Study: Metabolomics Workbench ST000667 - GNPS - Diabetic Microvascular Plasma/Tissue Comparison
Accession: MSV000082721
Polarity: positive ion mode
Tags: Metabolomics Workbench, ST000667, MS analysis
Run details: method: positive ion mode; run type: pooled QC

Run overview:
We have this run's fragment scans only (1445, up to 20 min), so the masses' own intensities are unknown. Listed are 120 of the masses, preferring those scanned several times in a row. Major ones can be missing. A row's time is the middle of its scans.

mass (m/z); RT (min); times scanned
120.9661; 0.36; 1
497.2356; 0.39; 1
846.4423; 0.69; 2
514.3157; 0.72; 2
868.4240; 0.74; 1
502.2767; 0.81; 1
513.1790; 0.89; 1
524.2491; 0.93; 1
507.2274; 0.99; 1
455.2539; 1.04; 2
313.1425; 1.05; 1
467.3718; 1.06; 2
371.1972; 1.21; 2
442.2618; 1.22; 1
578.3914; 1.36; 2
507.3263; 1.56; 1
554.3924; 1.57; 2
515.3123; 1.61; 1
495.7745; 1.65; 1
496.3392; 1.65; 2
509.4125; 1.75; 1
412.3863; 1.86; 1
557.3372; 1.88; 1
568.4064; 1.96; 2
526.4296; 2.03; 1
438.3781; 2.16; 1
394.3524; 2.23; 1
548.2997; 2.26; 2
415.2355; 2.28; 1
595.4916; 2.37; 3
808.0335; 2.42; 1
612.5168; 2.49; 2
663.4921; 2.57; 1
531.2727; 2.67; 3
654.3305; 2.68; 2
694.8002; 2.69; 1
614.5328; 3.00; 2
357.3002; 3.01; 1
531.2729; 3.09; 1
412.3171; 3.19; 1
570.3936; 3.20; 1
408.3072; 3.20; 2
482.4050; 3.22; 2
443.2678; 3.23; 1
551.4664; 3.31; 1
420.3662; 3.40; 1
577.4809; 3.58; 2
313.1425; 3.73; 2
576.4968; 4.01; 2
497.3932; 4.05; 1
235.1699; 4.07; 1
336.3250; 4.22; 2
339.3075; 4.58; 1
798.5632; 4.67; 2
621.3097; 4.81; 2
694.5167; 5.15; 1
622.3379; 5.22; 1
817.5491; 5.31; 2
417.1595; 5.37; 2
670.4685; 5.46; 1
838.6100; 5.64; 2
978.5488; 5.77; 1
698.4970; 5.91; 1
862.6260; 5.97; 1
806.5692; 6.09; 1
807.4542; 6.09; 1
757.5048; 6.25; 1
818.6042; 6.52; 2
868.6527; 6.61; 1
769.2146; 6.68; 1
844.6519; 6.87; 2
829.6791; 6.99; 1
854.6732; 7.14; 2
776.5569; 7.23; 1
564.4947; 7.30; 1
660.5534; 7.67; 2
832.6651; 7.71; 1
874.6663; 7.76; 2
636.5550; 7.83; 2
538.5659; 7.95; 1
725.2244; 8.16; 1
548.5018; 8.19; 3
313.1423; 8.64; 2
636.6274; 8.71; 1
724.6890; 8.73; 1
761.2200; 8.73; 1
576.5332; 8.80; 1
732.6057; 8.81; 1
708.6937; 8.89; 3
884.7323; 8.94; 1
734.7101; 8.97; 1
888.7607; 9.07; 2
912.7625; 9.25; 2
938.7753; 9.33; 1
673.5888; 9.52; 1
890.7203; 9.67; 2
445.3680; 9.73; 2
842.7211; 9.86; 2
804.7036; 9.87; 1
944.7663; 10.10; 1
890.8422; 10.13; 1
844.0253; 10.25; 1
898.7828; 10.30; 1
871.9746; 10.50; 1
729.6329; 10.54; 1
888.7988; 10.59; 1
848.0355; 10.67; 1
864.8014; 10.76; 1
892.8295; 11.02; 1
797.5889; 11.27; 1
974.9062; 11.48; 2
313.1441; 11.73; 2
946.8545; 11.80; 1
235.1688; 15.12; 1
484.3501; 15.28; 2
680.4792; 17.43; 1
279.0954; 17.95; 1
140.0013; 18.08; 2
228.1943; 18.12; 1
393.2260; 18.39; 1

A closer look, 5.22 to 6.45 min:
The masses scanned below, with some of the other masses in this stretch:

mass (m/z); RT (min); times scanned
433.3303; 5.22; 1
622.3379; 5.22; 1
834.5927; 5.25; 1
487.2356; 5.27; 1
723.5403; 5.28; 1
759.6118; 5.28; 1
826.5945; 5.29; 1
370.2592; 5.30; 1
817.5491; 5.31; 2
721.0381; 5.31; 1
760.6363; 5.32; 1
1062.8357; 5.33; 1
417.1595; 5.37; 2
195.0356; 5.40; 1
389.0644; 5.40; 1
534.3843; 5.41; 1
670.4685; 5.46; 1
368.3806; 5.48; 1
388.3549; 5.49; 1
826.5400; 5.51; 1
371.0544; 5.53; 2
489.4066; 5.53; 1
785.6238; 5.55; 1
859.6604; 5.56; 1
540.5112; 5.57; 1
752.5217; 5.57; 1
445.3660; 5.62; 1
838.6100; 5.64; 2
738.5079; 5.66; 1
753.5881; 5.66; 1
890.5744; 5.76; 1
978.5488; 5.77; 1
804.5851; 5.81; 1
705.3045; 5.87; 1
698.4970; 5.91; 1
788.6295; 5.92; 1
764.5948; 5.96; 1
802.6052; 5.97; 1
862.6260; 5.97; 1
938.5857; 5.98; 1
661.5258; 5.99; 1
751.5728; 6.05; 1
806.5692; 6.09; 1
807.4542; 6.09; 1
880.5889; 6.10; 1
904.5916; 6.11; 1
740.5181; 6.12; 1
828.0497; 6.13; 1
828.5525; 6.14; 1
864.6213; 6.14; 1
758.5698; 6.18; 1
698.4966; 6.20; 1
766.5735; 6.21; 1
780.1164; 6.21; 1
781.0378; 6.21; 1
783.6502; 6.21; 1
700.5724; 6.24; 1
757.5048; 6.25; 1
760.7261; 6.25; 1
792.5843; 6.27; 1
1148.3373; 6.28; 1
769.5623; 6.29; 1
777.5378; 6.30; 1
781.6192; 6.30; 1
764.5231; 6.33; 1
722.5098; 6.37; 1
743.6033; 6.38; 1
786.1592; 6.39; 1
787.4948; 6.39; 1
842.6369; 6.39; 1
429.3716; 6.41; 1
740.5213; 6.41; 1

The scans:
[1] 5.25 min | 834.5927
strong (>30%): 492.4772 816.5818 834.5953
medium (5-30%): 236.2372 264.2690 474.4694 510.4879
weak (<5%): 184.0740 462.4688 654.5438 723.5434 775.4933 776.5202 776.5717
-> A weak lead: Hex2Cer 32:1;O2, C44H83NO13, [M+H]+.
Peak formulas, by exact mass: m/z 834.5953 precursor; m/z 816.5818 C44H82NO12+; m/z 510.4879 C32H64NO3+; m/z 492.4772 C32H62NO2+; m/z 474.4694 C32H60NO+; m/z 264.2690 C18H34N+; m/z 236.2372 C16H30N+

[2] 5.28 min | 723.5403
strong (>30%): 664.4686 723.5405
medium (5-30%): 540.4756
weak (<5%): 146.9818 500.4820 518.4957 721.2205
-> A weak lead: SM 34:2;O2, C39H77N2O6P, [M+Na]+.
Peak formulas, by exact mass: m/z 723.5405 precursor; m/z 664.4686 C36H68NNaO6P+; m/z 540.4756 C34H63NNaO2+

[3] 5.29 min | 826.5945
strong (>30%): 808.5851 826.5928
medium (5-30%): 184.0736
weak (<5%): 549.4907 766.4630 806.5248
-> Likely formula C46H84NO9P ([M+H]+, ion C46H85NO9P+).
Peak formulas, by exact mass: m/z 826.5928 precursor; m/z 808.5851 C46H83NO8P+; m/z 549.4907 C35H65O4+; m/z 184.0736 C5H15NO4P+

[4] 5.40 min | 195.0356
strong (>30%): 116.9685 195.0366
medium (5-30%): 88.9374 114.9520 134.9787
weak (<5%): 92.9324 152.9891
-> Likely inorganic or metal-containing ion.

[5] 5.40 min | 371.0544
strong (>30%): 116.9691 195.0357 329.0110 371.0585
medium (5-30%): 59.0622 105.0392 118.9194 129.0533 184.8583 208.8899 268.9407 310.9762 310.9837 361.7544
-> Likely metal adduct ion. This scan alone may not settle the call.

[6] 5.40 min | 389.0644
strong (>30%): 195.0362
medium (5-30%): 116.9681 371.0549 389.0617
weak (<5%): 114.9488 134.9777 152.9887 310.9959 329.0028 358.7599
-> The ion at 195.0362 would be the monomer if this is a proton-bound dimer. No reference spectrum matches. Formula: undetermined. Mass differences fit H2O to 371.0549.

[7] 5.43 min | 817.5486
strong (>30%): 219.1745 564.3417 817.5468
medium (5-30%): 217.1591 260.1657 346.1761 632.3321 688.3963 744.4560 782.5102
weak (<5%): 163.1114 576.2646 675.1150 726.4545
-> Likely formula C48H69N3O7 ([M+NH4]+, ion C48H73N4O7+). Likely class: Benzene and substituted derivatives.
Structure candidates for C48H69N3O7 [M+NH4]+, most likely first: CC(C)(C)c1cc(Cn2c(=O)n(Cc3cc(C(C)(C)C)c(O)c(C(C)(C)C)c3)c(=O)n(C(O)c3cc(C(C)(C)C)c(O)c(C(C)(C)C)c3)c2=O)cc(C(C)(C)C)c1O (in silico) 0.12; CC(C)(C)c1cc(Cn2c(=O)n(Cc3cc(C(C)(C)C)c(O)c(C(C)(C)C)c3)c(=O)n(Cc3cc(C(C)(C)C)c(O)c(C(C)(C)CO)c3)c2=O)cc(C(C)(C)C)c1O (in silico) 0.04; none of these 0.84
Peak formulas, by exact mass: m/z 817.5468 precursor; m/z 782.5102 C48H68N3O6+; m/z 688.3963 C40H54N3O7+; m/z 632.3321 C36H46N3O7+; m/z 346.1761 C18H24N3O4+; m/z 260.1657 C16H22NO2+; m/z 219.1745 C15H23O+; m/z 217.1591 C15H21O+

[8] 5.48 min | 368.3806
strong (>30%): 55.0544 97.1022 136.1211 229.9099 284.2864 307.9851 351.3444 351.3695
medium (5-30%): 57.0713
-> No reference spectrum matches. Formula: undetermined. Small ions: 97.1022 C7H13+, 55.0544 C4H7+.

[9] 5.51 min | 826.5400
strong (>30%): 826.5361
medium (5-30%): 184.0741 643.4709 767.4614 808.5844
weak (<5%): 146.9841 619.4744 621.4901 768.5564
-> The ion is C46H78NNaO8P+. Likely class: Glycerophospholipids.
Peak formulas, by exact mass: m/z 826.5361 precursor; m/z 767.4614 C43H69NaO8P+

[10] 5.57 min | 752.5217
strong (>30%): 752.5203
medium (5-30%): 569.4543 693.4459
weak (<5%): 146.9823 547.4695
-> Likely formula C40H76NO8P ([M+Na]+, ion C40H76NNaO8P+). Likely class: Glycerophospholipids.
Peak formulas, by exact mass: m/z 752.5203 precursor; m/z 693.4459 C37H67NaO8P+; m/z 547.4695 C33H64NaO4+; m/z 146.9823 C2H5NaO4P+

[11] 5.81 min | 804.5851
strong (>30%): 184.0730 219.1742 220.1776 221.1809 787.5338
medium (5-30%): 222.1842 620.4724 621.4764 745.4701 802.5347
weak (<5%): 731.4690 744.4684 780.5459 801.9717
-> Level 4: C47H83NO7P+.
Peak formulas, by exact mass: m/z 219.1742 C15H23O+; m/z 184.0730 C5H15NO4P+

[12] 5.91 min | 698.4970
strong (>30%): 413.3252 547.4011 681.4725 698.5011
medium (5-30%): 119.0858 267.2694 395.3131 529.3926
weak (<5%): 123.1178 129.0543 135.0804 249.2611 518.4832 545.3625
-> Ion formula probably C42H68NO7+.
Structure candidates for C42H64O7 [M+NH4]+, most likely first: CCCCCCCCCCCCCCCCCC(=O)OCC(O)C1OC(c2ccc(C)c(C)c2)OC2COC(c3ccc(C)c(C)c3)OC21 0.23; none of these 0.77
Peak formulas, by exact mass: m/z 698.5011 precursor; m/z 681.4725 C42H65O7+; m/z 547.4011 C33H55O6+; m/z 529.3926 C33H53O5+; m/z 413.3252 C24H45O5+; m/z 267.2694 C18H35O+; m/z 119.0858 C9H11+

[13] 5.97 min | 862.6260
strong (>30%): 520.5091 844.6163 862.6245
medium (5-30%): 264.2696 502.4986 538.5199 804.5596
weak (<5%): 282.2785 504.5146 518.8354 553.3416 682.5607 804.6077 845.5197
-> Tentative: Hex2Cer 18:1;O2/16:0 (C46H87NO13, [M+H]+). Compound class: dihexosylceramide.
Peak formulas, by exact mass: m/z 862.6245 precursor; m/z 844.6163 C46H86NO12+; m/z 682.5607 C40H76NO7+; m/z 538.5199 C34H68NO3+; m/z 520.5091 C34H66NO2+; m/z 504.5146 C34H66NO+; m/z 282.2785 C18H36NO+; m/z 264.2696 C18H34N+

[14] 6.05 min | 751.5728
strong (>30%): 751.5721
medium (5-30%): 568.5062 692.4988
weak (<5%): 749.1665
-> [M+Na]+ of SM 36:2;O2, C41H81N2O6P.
Peak formulas, by exact mass: m/z 751.5721 precursor; m/z 692.4988 C38H72NNaO6P+; m/z 568.5062 C36H67NNaO2+

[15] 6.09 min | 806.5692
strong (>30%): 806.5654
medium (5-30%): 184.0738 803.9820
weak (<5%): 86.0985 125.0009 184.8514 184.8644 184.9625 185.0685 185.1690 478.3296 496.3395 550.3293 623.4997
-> Level 3: PC 38:6 | C46H80NO8P | [M+H]+.
Peak formulas, by exact mass: m/z 806.5654 precursor; m/z 550.3293 C30H49NO6P+; m/z 496.3395 C24H51NO7P+; m/z 184.0738 C5H15NO4P+; m/z 125.0009 C2H6O4P+

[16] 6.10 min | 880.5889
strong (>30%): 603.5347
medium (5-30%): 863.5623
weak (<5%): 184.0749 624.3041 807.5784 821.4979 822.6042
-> Fragments are those of a phosphatidylinositol. Mass fits PI 36:2, C45H83O13P, as [M+NH4]+.
Peak formulas, by exact mass: m/z 863.5623 C45H84O13P+; m/z 603.5347 C39H71O4+

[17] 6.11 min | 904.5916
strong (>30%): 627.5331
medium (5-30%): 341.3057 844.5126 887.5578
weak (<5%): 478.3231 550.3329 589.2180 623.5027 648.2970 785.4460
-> phosphatidylinositol; PI 38:4; C47H83O13P; [M+NH4]+.
Peak formulas, by exact mass: m/z 627.5331 C41H71O4+; m/z 341.3057 C21H41O3+

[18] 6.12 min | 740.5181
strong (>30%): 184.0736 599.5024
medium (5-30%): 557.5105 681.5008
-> The ion is C41H75NO8P+.
Peak formulas, by exact mass: m/z 599.5024 C39H67O4+; m/z 184.0736 C5H15NO4P+

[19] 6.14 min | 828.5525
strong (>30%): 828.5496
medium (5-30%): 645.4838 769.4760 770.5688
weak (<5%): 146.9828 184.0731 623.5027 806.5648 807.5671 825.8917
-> Elutes with scan 15, and together they fit one molecule, C46H80NO8P, as [M+H]+ there and [M+Na]+ here. So this ion is probably C46H80NNaO8P+.
Peak formulas, by exact mass: m/z 828.5496 precursor; m/z 769.4760 C43H71NaO8P+

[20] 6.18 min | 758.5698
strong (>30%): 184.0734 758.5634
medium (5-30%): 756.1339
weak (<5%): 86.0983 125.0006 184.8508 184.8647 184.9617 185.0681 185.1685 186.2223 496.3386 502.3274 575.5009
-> phosphatidylcholine; PC 34:2; C42H80NO8P; [M+H]+.
Peak formulas, by exact mass: m/z 758.5634 precursor; m/z 496.3386 C24H51NO7P+; m/z 186.2223 C12H28N+; m/z 185.0681 C8H11NO4+•; m/z 184.0734 C5H15NO4P+; m/z 125.0006 C2H6O4P+

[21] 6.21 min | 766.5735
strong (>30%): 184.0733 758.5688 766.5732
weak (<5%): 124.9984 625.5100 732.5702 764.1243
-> [M+H]+ of PC O-36:5, C44H80NO7P (rule-based lipid annotation).
Peak formulas, by exact mass: m/z 766.5732 precursor; m/z 184.0733 C5H15NO4P+

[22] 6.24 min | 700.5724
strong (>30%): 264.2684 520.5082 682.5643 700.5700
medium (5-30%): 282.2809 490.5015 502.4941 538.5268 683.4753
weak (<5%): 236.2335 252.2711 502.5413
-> Level 3: HexCer 18:1;O2/16:0 | C40H77NO8 | [M+H]+.
Peak formulas, by exact mass: m/z 700.5700 precursor; m/z 682.5643 C40H76NO7+; m/z 520.5082 C34H66NO2+; m/z 490.5015 C33H64NO+; m/z 282.2809 C18H36NO+; m/z 264.2684 C18H34N+

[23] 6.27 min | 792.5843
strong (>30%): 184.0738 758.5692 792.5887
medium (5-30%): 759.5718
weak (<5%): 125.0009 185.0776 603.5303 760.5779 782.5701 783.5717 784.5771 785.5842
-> Lipid: PC O-38:6 (C46H82NO7P, [M+H]+).
Peak formulas, by exact mass: m/z 792.5887 precursor; m/z 184.0738 C5H15NO4P+

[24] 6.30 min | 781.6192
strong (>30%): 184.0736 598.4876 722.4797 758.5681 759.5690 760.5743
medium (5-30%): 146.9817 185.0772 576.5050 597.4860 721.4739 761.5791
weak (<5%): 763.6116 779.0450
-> A weak lead: SM 40:4;O2, C45H85N2O6P, [M+H]+.

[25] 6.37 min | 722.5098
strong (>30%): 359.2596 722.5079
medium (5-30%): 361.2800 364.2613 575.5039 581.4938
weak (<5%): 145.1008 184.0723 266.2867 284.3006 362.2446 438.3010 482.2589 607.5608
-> Level 4: C41H73NO7P+.
Peak formulas, by exact mass: m/z 722.5079 precursor; m/z 581.4938 C39H65O3+; m/z 575.5039 C37H67O4+; m/z 438.3010 C21H45NO6P+; m/z 364.2613 C18H39NO4P+; m/z 362.2446 C18H37NO4P+; m/z 359.2596 C23H35O3+; m/z 145.1008 C11H13+

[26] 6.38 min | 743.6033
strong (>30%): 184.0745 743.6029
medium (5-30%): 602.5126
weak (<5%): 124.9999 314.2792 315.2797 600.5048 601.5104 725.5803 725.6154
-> Fragments are those of a sphingomyelin. Mass fits SM 37:2;O2, C42H83N2O6P, as [M+H]+.
Peak formulas, by exact mass: m/z 743.6029 precursor; m/z 184.0745 C5H15NO4P+

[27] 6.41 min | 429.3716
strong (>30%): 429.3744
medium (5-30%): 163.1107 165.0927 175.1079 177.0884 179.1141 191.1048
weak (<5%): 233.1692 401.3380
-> Ion formula probably C29H49O2+.

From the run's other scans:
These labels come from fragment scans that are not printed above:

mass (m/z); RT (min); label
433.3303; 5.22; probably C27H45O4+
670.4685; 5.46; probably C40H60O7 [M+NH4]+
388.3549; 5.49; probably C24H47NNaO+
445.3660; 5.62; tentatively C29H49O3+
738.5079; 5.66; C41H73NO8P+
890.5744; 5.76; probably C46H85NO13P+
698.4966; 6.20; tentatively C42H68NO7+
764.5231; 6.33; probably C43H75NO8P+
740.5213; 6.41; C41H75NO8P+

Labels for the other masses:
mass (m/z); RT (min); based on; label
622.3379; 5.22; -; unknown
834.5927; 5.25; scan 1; tentatively Hex2Cer 32:1;O2, C44H83NO13 [M+H]+
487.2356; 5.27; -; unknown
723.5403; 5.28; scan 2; tentatively SM 34:2;O2, C39H77N2O6P [M+Na]+
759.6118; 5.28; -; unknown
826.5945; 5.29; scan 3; probably C46H84NO9P [M+H]+
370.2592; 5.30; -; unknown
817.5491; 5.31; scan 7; probably C48H69N3O7 [M+NH4]+
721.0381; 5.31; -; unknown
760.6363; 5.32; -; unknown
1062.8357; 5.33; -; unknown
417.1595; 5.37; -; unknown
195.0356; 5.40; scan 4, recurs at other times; probably an inorganic or metal-containing ion (perhaps background, or a peak's tail)
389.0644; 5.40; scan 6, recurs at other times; unknown (perhaps background, or a peak's tail)
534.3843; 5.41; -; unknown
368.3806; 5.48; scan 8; unknown
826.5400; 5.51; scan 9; C46H78NNaO8P+
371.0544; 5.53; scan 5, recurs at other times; probably a metal adduct ion (perhaps background, or a peak's tail)
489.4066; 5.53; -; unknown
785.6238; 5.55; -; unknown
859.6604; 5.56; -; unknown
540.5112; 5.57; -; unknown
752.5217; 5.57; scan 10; probably C40H76NO8P [M+Na]+
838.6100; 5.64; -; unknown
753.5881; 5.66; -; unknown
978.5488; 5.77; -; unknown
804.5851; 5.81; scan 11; C47H83NO7P+
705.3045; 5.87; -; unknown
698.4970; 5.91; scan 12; tentatively C42H68NO7+
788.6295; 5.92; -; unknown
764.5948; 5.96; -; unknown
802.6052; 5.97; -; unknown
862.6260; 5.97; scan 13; tentatively Hex2Cer 18:1;O2/16:0 or an isomer, C46H87NO13 [M+H]+
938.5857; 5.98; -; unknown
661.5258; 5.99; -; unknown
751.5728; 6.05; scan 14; SM 36:2;O2, C41H81N2O6P [M+Na]+
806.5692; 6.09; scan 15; PC 38:6, C46H80NO8P [M+H]+
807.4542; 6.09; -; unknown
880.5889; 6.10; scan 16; PI 36:2, C45H83O13P [M+NH4]+
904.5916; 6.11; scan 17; PI 38:4, C47H83O13P [M+NH4]+
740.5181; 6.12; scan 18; C41H75NO8P+
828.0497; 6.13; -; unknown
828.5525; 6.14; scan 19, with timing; probably [M+Na]+ of the molecule that gives 806.5692 (PC 38:6)
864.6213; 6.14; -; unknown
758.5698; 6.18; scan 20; PC 34:2, C42H80NO8P [M+H]+
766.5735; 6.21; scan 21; PC O-36:5, C44H80NO7P [M+H]+
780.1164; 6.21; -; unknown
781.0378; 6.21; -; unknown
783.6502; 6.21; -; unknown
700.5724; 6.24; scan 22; HexCer 18:1;O2/16:0, C40H77NO8 [M+H]+
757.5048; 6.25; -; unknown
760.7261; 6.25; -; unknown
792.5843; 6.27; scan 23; PC O-38:6, C46H82NO7P [M+H]+
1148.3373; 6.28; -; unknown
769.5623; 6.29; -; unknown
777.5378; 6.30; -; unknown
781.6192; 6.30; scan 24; tentatively SM 40:4;O2, C45H85N2O6P [M+H]+
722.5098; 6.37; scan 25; C41H73NO7P+
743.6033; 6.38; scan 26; SM 37:2;O2, C42H83N2O6P [M+H]+
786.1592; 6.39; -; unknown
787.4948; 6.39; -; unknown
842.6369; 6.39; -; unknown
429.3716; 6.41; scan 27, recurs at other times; tentatively C29H49O2+ (perhaps background, or a peak's tail)

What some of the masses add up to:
- At 6.09 min, 2 masses probably come from one molecule, PC 38:6 (C46H80NO8P): 806.5692 [M+H]+ and 828.5525 [M+Na]+.